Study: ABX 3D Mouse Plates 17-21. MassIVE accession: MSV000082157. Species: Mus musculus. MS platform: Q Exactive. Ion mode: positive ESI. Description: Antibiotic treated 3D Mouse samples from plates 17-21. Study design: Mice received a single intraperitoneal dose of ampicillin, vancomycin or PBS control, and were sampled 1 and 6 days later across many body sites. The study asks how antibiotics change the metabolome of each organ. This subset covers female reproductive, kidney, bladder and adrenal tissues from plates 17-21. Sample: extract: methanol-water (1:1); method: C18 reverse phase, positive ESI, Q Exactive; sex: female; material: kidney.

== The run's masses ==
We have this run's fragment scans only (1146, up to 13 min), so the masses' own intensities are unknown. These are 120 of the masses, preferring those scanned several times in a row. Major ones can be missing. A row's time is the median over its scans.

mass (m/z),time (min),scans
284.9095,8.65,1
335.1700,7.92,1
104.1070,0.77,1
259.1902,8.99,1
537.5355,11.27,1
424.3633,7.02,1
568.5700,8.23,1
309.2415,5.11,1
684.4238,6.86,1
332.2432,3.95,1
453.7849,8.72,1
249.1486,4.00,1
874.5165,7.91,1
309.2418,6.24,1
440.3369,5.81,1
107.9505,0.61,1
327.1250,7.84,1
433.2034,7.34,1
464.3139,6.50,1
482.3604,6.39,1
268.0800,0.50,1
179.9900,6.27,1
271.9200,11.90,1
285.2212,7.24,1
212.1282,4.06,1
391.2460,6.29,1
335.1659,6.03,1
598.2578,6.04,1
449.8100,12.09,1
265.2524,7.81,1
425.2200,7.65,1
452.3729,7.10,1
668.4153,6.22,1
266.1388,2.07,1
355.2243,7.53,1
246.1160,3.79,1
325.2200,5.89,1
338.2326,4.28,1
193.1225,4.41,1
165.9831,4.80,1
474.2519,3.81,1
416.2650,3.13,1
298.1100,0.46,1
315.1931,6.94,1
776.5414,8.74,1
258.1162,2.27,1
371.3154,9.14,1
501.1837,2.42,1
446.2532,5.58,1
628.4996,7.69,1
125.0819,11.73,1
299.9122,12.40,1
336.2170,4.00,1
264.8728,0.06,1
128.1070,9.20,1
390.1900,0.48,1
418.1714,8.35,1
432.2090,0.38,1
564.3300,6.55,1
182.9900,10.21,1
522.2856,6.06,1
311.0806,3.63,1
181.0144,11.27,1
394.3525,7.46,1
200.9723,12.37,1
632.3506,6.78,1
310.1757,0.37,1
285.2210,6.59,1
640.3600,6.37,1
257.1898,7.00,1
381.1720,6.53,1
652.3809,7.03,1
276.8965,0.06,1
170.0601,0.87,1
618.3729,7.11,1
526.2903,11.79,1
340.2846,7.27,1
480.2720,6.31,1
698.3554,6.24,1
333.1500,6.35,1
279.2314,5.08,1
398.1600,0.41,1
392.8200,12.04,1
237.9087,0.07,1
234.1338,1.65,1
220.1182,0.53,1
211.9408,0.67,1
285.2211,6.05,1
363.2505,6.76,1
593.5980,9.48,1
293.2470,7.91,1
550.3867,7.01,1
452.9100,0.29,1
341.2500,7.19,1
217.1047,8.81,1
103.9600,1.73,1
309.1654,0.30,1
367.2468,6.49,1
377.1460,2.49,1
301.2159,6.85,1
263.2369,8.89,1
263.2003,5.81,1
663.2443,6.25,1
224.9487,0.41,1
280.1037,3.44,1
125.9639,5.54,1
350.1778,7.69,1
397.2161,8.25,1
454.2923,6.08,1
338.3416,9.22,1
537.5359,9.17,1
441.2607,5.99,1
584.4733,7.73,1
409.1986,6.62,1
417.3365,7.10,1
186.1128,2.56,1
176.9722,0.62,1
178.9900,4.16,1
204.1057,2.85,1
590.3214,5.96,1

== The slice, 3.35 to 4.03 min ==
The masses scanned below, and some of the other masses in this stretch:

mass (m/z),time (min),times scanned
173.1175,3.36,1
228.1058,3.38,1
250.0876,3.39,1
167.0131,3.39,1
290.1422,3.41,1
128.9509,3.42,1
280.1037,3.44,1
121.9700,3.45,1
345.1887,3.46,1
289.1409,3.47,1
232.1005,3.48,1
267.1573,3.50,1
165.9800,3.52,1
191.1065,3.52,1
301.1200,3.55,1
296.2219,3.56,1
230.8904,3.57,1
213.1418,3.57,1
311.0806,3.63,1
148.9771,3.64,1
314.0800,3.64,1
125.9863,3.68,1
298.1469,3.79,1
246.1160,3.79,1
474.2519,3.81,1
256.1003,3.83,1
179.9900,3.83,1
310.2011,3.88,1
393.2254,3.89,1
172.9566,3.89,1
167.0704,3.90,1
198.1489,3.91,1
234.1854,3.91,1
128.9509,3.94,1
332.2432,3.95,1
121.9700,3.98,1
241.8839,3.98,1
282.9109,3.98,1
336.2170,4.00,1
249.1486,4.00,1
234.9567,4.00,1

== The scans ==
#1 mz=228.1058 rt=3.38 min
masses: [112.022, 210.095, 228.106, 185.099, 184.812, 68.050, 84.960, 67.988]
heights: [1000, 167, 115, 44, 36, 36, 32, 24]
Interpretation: Formula candidates: C11H18NO2S+ 0.72. If right, neutral C11H17NO2S, [M+H]+. Assuming C11H18NO2S+: assigned product ions: 210.095 C11H16NOS+, 185.099 C10H17OS+, 112.022 C5H6NS+. Losses from the precursor: H2O to 210.095.

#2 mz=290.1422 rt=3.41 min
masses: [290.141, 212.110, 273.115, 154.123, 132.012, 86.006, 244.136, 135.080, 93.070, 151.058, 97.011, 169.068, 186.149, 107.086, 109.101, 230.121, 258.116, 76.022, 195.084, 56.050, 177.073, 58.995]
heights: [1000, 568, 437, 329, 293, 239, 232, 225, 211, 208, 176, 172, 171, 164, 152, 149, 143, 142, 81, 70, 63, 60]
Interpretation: Ion C13H24NO4S+, likely [M+H]+ of C13H23NO4S; structure open. Class: Carboxylic acids and derivatives.
Candidates for C13H23NO4S [M+H]+, with the chance of each: COC(=O)CCCCCCCC1NC(C(=O)O)CS1 (in silico) (19%); not listed (81%)
Peak assignments: 290.141 C13H24NO4S+ (precursor); 273.115 C13H21O4S+ (NH3 lost); 258.116 C12H20NO3S+ (CH4O lost); 244.136 C12H22NO2S+ (CH2O2 lost); 230.121 C11H20NO2S+ (C2H4O2 lost); 212.110 C11H18NOS+ (C2H6O3 lost); 195.084 C11H15OS+; 186.149 C10H20NO2+ (C3H4O2S lost); 177.073 C11H13S+; 169.068 C9H13OS+ (C4H11NO3 lost); 154.123 C9H16NO+ (C4H8O3S lost); 151.058 C9H11S+; 135.080 C9H11O+; 132.012 C4H6NO2S+ (C9H18O2 lost); 109.101 C8H13+ (C5H11NO4S lost); 107.086 C8H11+ (C5H13NO4S lost); 97.011 C5H5S+ (C8H19NO4 lost); 93.070 C7H9+ (C6H15NO4S lost); 86.006 C3H4NS+; 76.022 C2H6NS+; 58.995 C2H3S+; 56.050 C3H6N+

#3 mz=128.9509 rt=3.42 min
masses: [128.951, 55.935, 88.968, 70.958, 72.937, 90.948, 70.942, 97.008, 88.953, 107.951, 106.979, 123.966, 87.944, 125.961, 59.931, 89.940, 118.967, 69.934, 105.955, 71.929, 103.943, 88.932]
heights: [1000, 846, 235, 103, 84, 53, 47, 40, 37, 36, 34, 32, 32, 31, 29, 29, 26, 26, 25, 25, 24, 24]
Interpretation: Reads as inorganic or metal-containing ion.

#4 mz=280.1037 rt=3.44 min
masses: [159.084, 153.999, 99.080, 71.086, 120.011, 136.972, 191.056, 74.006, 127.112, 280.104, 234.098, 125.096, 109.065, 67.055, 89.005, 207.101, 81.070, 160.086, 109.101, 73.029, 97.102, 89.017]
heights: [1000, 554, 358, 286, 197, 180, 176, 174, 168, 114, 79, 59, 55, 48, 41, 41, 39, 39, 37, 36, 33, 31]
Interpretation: Ion C11H22NO3S2+, likely [M+H]+ of C11H21NO3S2; structure open. Class: Carboxylic acids and derivatives.
Candidates for C11H21NO3S2 [M+H]+, with the chance of each: CCCCCC(=O)CCSSCC(N)C(=O)O (in silico) (22%); not listed (78%)
Peak assignments: 280.104 C11H22NO3S2+ (precursor); 234.098 C10H20NOS2+ (CH2O2 lost); 191.056 C8H15OS2+ (C3H7NO2 lost); 159.084 C8H15OS+ (C3H7NO2S lost); 153.999 C3H8NO2S2+ (C8H14O lost); 136.972 C3H5O2S2+ (C8H17NO lost); 127.112 C8H15O+ (C3H7NO2S2 lost); 125.096 C8H13O+ (C3H9NO2S2 lost); 120.011 C3H6NO2S+ (C8H16OS lost); 109.065 C7H9O+; 99.080 C6H11O+ (C5H11NO2S2 lost); 89.005 C3H5OS+ (C8H17NO2S lost); 74.006 C2H4NS+; 71.086 C5H11+; 67.055 C5H7+

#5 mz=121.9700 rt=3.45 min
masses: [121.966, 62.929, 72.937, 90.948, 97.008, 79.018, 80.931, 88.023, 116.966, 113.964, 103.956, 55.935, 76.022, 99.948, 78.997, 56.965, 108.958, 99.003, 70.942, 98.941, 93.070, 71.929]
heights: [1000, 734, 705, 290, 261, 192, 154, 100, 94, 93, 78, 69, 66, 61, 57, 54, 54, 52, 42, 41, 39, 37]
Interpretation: Reads as inorganic or metal-containing ion.

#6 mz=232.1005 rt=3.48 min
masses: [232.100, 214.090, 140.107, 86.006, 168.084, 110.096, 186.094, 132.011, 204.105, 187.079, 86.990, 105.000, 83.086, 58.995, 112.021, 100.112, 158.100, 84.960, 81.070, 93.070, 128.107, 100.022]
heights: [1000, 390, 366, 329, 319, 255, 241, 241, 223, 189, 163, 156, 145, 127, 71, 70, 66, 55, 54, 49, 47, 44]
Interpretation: Tentative composition C10H18NO3S+.
Candidates for C10H17NO3S [M+H]+, with the chance of each: CCCCCC(=O)C1NC(C(=O)O)CS1 (in silico) (17%); not listed (83%)
Peak assignments: 232.100 C10H18NO3S+ (precursor); 214.090 C10H16NO2S+ (H2O lost); 204.105 C9H18NO2S+ (CO lost); 187.079 C9H15O2S+ (CH3NO lost); 186.094 C9H16NOS+ (CH2O2 lost); 168.084 C9H14NS+ (CH2O2 + H2O lost); 158.100 C8H16NS+ (C2H2O3 lost); 140.107 C8H14NO+ (C2H4O2S lost); 132.011 C4H6NO2S+ (C6H12O lost); 128.107 C7H14NO+ (C3H4O2S lost); 112.021 C5H6NS+ (C5H12O3 lost); 110.096 C7H12N+ (C3H6O3S lost); 105.000 C3H5O2S+ (C7H13NO lost); 100.112 C6H14N+ (C4H4O3S lost); 100.022 C4H6NS+ (C6H12O3 lost); 93.070 C7H9+ (C3H9NO3S lost); 86.990 C3H3OS+ (C7H15NO2 lost); 86.006 C3H4NS+ (C7H14O3 lost); 83.086 C6H11+ (C4H7NO3S lost); 81.070 C6H9+ (C4H9NO3S lost); 58.995 C2H3S+ (C8H15NO3 lost)

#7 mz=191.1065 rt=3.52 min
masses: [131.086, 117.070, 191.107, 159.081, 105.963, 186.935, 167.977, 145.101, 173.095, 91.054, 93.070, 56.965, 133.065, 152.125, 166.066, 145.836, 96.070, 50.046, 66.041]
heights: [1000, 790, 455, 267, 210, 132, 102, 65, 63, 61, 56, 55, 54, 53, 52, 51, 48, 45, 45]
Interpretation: Composition C12H15O2+; not identified further.
Peak assignments: 191.107 C12H15O2+ (precursor); 173.095 C12H13O+ (H2O lost); 159.081 C11H11O+ (CH4O lost); 145.101 C11H13+ (CH2O2 lost); 133.065 C9H9O+ (C3H6O lost); 131.086 C10H11+ (C2H4O2 lost); 117.070 C9H9+ (C3H6O2 lost); 93.070 C7H9+ (C5H6O2 lost); 91.054 C7H7+ (C5H8O2 lost)

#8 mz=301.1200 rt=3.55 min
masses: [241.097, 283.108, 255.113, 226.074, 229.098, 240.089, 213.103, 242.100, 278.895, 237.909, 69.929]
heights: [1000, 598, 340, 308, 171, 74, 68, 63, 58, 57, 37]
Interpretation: Ion C16H17N2O4+, likely [M+H]+ of C16H16N2O4; structure open.
Candidates for C16H16N2O4 [M+H]+, with the chance of each: C=CC1=C(C)C(=CC2=NC(=O)C(CCC(=O)O)=C2C)NC1=O (16%); not listed (84%)
Peak assignments: 283.108 C16H15N2O3+ (H2O lost); 255.113 C15H15N2O2+ (CH2O2 lost); 241.097 C14H13N2O2+ (C2H4O2 lost); 229.098 C13H13N2O2+ (C3H4O2 lost); 226.074 C13H10N2O2+•; 213.103 C13H13N2O+ (C3H4O3 lost)

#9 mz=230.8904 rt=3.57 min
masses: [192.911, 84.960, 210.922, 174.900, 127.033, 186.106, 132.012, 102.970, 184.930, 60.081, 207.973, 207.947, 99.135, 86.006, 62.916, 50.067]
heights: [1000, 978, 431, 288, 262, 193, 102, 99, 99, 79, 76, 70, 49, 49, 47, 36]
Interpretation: Reads as inorganic or metal-containing ion.

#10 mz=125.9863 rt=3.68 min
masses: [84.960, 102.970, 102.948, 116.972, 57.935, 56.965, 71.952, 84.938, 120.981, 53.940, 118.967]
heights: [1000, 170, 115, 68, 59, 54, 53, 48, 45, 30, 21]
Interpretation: Reads as inorganic or metal-containing ion.

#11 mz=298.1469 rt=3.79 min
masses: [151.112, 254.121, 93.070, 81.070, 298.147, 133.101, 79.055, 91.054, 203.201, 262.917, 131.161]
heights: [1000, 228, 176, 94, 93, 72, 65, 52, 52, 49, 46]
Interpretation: Tentative composition C15H24NO3S+.
Peak assignments: 298.147 C15H24NO3S+ (precursor); 254.121 C13H20NO2S+ (C2H4O lost); 151.112 C10H15O+ (C5H9NO2S lost); 133.101 C10H13+ (C5H11NO3S lost); 93.070 C7H9+; 91.054 C7H7+; 81.070 C6H9+; 79.055 C6H7+

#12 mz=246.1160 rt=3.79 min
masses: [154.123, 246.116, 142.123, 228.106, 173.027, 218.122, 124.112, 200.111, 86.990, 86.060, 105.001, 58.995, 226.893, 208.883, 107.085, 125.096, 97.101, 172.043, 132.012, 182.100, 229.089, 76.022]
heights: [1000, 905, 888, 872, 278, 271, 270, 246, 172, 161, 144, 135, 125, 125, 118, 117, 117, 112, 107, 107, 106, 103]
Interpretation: Composition C11H20NO3S+; not identified further. Class: Carboxylic acids and derivatives.
Peak assignments: 246.116 C11H20NO3S+ (precursor); 229.089 C11H17O3S+ (NH3 lost); 228.106 C11H18NO2S+ (H2O lost); 218.122 C10H20NO2S+ (CO lost); 200.111 C10H18NOS+ (CH2O2 lost); 182.100 C10H16NS+ (CH2O2 + H2O lost); 173.027 C7H9O3S+ (C4H11N lost); 172.043 C7H10NO2S+ (C4H10O lost); 154.123 C9H16NO+ (C2H4O2S lost); 142.123 C8H16NO+ (C3H4O2S lost); 132.012 C4H6NO2S+ (C7H14O lost); 125.096 C8H13O+ (C3H7NO2S lost); 124.112 C8H14N+ (C3H6O3S lost); 107.085 C8H11+ (C3H9NO3S lost); 105.001 C3H5O2S+ (C8H15NO lost); 97.101 C7H13+ (C4H7NO3S lost); 86.990 C3H3OS+ (C8H17NO2 lost); 86.060 C4H8NO+ (C7H12O2S lost); 76.022 C2H6NS+ (C9H14O3 lost); 58.995 C2H3S+ (C9H17NO3 lost)

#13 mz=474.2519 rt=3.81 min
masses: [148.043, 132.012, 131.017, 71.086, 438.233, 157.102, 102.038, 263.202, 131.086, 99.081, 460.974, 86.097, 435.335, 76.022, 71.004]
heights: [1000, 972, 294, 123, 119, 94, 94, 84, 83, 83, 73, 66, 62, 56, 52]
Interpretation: Formula candidates: C23H40NO7S+ 0.47. By mass alone: 157.102 C12H13+, 131.086 C10H11+, 99.081 C6H11O+, 86.097 C5H12N+, 71.086 C5H11+.

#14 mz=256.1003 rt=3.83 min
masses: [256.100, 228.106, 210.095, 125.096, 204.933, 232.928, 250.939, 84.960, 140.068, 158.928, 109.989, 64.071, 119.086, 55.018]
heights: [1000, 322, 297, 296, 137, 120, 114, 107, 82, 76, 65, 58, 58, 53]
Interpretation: Composition C12H18NO3S+; not identified further. A better scan would help confirm this.
Peak assignments: 256.100 C12H18NO3S+ (precursor); 228.106 C11H18NO2S+ (CO lost); 210.095 C11H16NOS+ (CH2O2 lost); 125.096 C8H13O+ (C4H5NO2S lost); 119.086 C9H11+ (C3H7NO3S lost); 55.018 C3H3O+

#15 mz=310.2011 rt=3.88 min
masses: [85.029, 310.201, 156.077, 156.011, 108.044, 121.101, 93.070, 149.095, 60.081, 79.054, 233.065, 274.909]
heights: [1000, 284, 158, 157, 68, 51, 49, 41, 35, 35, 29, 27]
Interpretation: Composition C17H28NO4+; not identified further. Class: Fatty Acyls.
Peak assignments: 310.201 C17H28NO4+ (precursor); 149.095 C10H13O+ (C7H15NO3 lost); 121.101 C9H13+ (C8H15NO4 lost); 108.044 C6H6NO+; 93.070 C7H9+; 85.029 C4H5O2+

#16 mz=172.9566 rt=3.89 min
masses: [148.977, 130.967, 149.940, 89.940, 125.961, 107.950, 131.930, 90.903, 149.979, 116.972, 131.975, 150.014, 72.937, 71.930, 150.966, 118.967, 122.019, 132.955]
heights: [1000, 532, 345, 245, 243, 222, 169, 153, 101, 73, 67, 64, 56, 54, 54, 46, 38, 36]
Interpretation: Reads as inorganic or metal-containing ion.

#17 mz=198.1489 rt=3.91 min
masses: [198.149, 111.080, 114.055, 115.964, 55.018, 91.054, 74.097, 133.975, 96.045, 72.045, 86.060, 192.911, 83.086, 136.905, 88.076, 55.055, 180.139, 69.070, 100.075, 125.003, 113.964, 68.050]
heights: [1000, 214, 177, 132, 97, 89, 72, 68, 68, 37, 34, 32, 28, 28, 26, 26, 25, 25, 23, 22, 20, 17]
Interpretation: Composition C11H20NO2+; not identified further.
Candidates, with the chance of each: 1-morpholin-4-ylhept-2-en-1-one, CCCCC=CC(=O)N1CCOCC1 as [M+H]+ (36%); Hexaminolevulinate, CCCCCCOC(=O)CCC(=O)CN as [M+H-H2O]+ (7%); not listed (57%)
Peak assignments: 198.149 C11H20NO2+ (precursor); 180.139 C11H18NO+ (H2O lost); 114.055 C5H8NO2+ (C6H12 lost); 111.080 C7H11O+ (C4H9NO lost); 100.075 C5H10NO+ (C6H10O lost); 96.045 C5H6NO+ (C6H14O lost); 91.054 C7H7+; 88.076 C4H10NO+ (C7H10O lost); 86.060 C4H8NO+ (C7H12O lost); 83.086 C6H11+ (C5H9NO2 lost); 74.097 C4H12N+ (C7H8O2 lost); 72.045 C3H6NO+ (C8H14O lost); 69.070 C5H9+ (C6H11NO2 lost); 68.050 C4H6N+ (C7H14O2 lost); 55.055 C4H7+ (C7H13NO2 lost); 55.018 C3H3O+ (C8H17NO lost)

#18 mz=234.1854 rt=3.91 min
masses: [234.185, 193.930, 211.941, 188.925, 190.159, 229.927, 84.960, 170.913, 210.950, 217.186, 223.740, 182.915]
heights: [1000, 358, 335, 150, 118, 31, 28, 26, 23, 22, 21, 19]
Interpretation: Composition C15H24NO+; not identified further. A better scan would help confirm this.

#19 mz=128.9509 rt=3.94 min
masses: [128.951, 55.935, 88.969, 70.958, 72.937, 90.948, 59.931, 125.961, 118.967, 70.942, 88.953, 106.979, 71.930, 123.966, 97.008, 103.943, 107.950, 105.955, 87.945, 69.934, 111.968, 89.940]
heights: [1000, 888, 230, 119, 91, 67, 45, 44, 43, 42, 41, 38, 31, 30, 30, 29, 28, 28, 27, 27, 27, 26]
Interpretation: Reads as inorganic or metal-containing ion.

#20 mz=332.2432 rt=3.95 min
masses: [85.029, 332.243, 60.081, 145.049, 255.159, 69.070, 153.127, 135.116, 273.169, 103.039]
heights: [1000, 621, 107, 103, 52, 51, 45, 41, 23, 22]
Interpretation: Fragments are those of a acylcarnitine. Mass fits CAR 10:0;O, C17H33NO5, as [M+H]+.
Peak assignments: 332.243 C17H34NO5+ (precursor); 255.159 C14H23O4+; 153.127 C10H17O+ (C7H17NO4 lost); 145.049 C6H9O4+ (C11H25NO lost); 135.116 C10H15+; 85.029 C4H5O2+; 69.070 C5H9+; 60.081 C3H10N+

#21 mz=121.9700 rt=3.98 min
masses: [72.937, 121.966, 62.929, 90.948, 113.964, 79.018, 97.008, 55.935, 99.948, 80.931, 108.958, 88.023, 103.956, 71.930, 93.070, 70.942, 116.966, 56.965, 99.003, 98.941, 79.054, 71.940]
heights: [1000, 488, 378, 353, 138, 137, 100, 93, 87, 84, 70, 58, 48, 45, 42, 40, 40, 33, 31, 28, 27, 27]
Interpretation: Reads as inorganic or metal-containing ion.

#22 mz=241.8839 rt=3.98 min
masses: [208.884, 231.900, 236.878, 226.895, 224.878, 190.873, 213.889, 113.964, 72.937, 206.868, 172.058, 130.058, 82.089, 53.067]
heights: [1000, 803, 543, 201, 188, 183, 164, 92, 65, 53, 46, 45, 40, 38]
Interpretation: Reads as inorganic or metal-containing ion.

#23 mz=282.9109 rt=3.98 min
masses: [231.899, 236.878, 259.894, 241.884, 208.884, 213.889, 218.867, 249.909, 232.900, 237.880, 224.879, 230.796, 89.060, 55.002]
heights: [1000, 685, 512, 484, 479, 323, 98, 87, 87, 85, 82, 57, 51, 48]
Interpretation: Reads as inorganic or metal-containing ion.

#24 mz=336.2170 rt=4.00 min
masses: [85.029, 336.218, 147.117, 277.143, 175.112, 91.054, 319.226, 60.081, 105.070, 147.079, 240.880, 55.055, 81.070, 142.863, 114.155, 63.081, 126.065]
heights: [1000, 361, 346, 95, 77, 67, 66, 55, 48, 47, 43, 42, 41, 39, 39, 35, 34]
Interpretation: Composition C19H30NO4+; not identified further. Class: Fatty Acyls.
Peak assignments: 336.218 C19H30NO4+ (precursor); 277.143 C16H21O4+ (C3H9N lost); 175.112 C12H15O+ (C7H15NO3 lost); 147.117 C11H15+ (C8H15NO4 lost); 105.070 C8H9+; 91.054 C7H7+; 85.029 C4H5O2+; 81.070 C6H9+; 60.081 C3H10N+; 55.055 C4H7+

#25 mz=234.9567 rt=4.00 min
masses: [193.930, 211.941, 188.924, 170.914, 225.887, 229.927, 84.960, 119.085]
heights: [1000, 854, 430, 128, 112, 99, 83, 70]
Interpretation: Reads as inorganic or metal-containing ion.

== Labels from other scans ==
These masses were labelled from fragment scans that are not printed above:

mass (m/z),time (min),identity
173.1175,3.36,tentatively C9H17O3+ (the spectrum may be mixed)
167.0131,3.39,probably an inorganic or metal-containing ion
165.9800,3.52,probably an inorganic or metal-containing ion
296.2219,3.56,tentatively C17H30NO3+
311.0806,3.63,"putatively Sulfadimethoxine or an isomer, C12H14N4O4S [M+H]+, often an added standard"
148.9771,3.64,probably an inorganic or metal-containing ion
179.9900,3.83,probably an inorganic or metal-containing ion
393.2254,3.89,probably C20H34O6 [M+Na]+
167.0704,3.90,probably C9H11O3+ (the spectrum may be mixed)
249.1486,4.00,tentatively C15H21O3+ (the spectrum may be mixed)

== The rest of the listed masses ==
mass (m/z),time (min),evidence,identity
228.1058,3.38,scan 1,unassigned
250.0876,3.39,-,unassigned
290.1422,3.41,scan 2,probably C13H23NO4S [M+H]+
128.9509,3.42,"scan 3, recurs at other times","probably an inorganic or metal-containing ion (perhaps background, or a peak's tail)"
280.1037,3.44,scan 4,probably C11H21NO3S2 [M+H]+
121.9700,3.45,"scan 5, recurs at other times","probably an inorganic or metal-containing ion (perhaps background, or a peak's tail)"
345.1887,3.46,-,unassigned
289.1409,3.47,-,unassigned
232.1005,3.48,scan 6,tentatively C10H18NO3S+
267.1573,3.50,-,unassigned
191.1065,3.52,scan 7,C12H15O2+
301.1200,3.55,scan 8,probably C16H16N2O4 [M+H]+
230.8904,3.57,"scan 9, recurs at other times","probably an inorganic or metal-containing ion (perhaps background, or a peak's tail)"
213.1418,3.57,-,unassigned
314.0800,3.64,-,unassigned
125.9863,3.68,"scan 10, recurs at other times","probably an inorganic or metal-containing ion (perhaps background, or a peak's tail)"
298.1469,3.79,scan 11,tentatively C15H24NO3S+
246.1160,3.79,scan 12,C11H20NO3S+
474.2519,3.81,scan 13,unassigned
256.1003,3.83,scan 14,probably C12H18NO3S+
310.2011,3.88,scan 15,C17H28NO4+
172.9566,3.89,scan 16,probably an inorganic or metal-containing ion
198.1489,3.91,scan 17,C11H20NO2+
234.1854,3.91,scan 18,probably C15H24NO+
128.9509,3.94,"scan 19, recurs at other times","probably an inorganic or metal-containing ion (perhaps background, or a peak's tail)"
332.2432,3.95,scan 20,"CAR 10:0;O, C17H33NO5 [M+H]+"
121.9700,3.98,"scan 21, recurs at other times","probably an inorganic or metal-containing ion (perhaps background, or a peak's tail)"
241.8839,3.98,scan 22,probably an inorganic or metal-containing ion
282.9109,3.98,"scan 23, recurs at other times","probably an inorganic or metal-containing ion (perhaps background, or a peak's tail)"
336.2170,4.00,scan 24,C19H30NO4+
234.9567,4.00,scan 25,probably an inorganic or metal-containing ion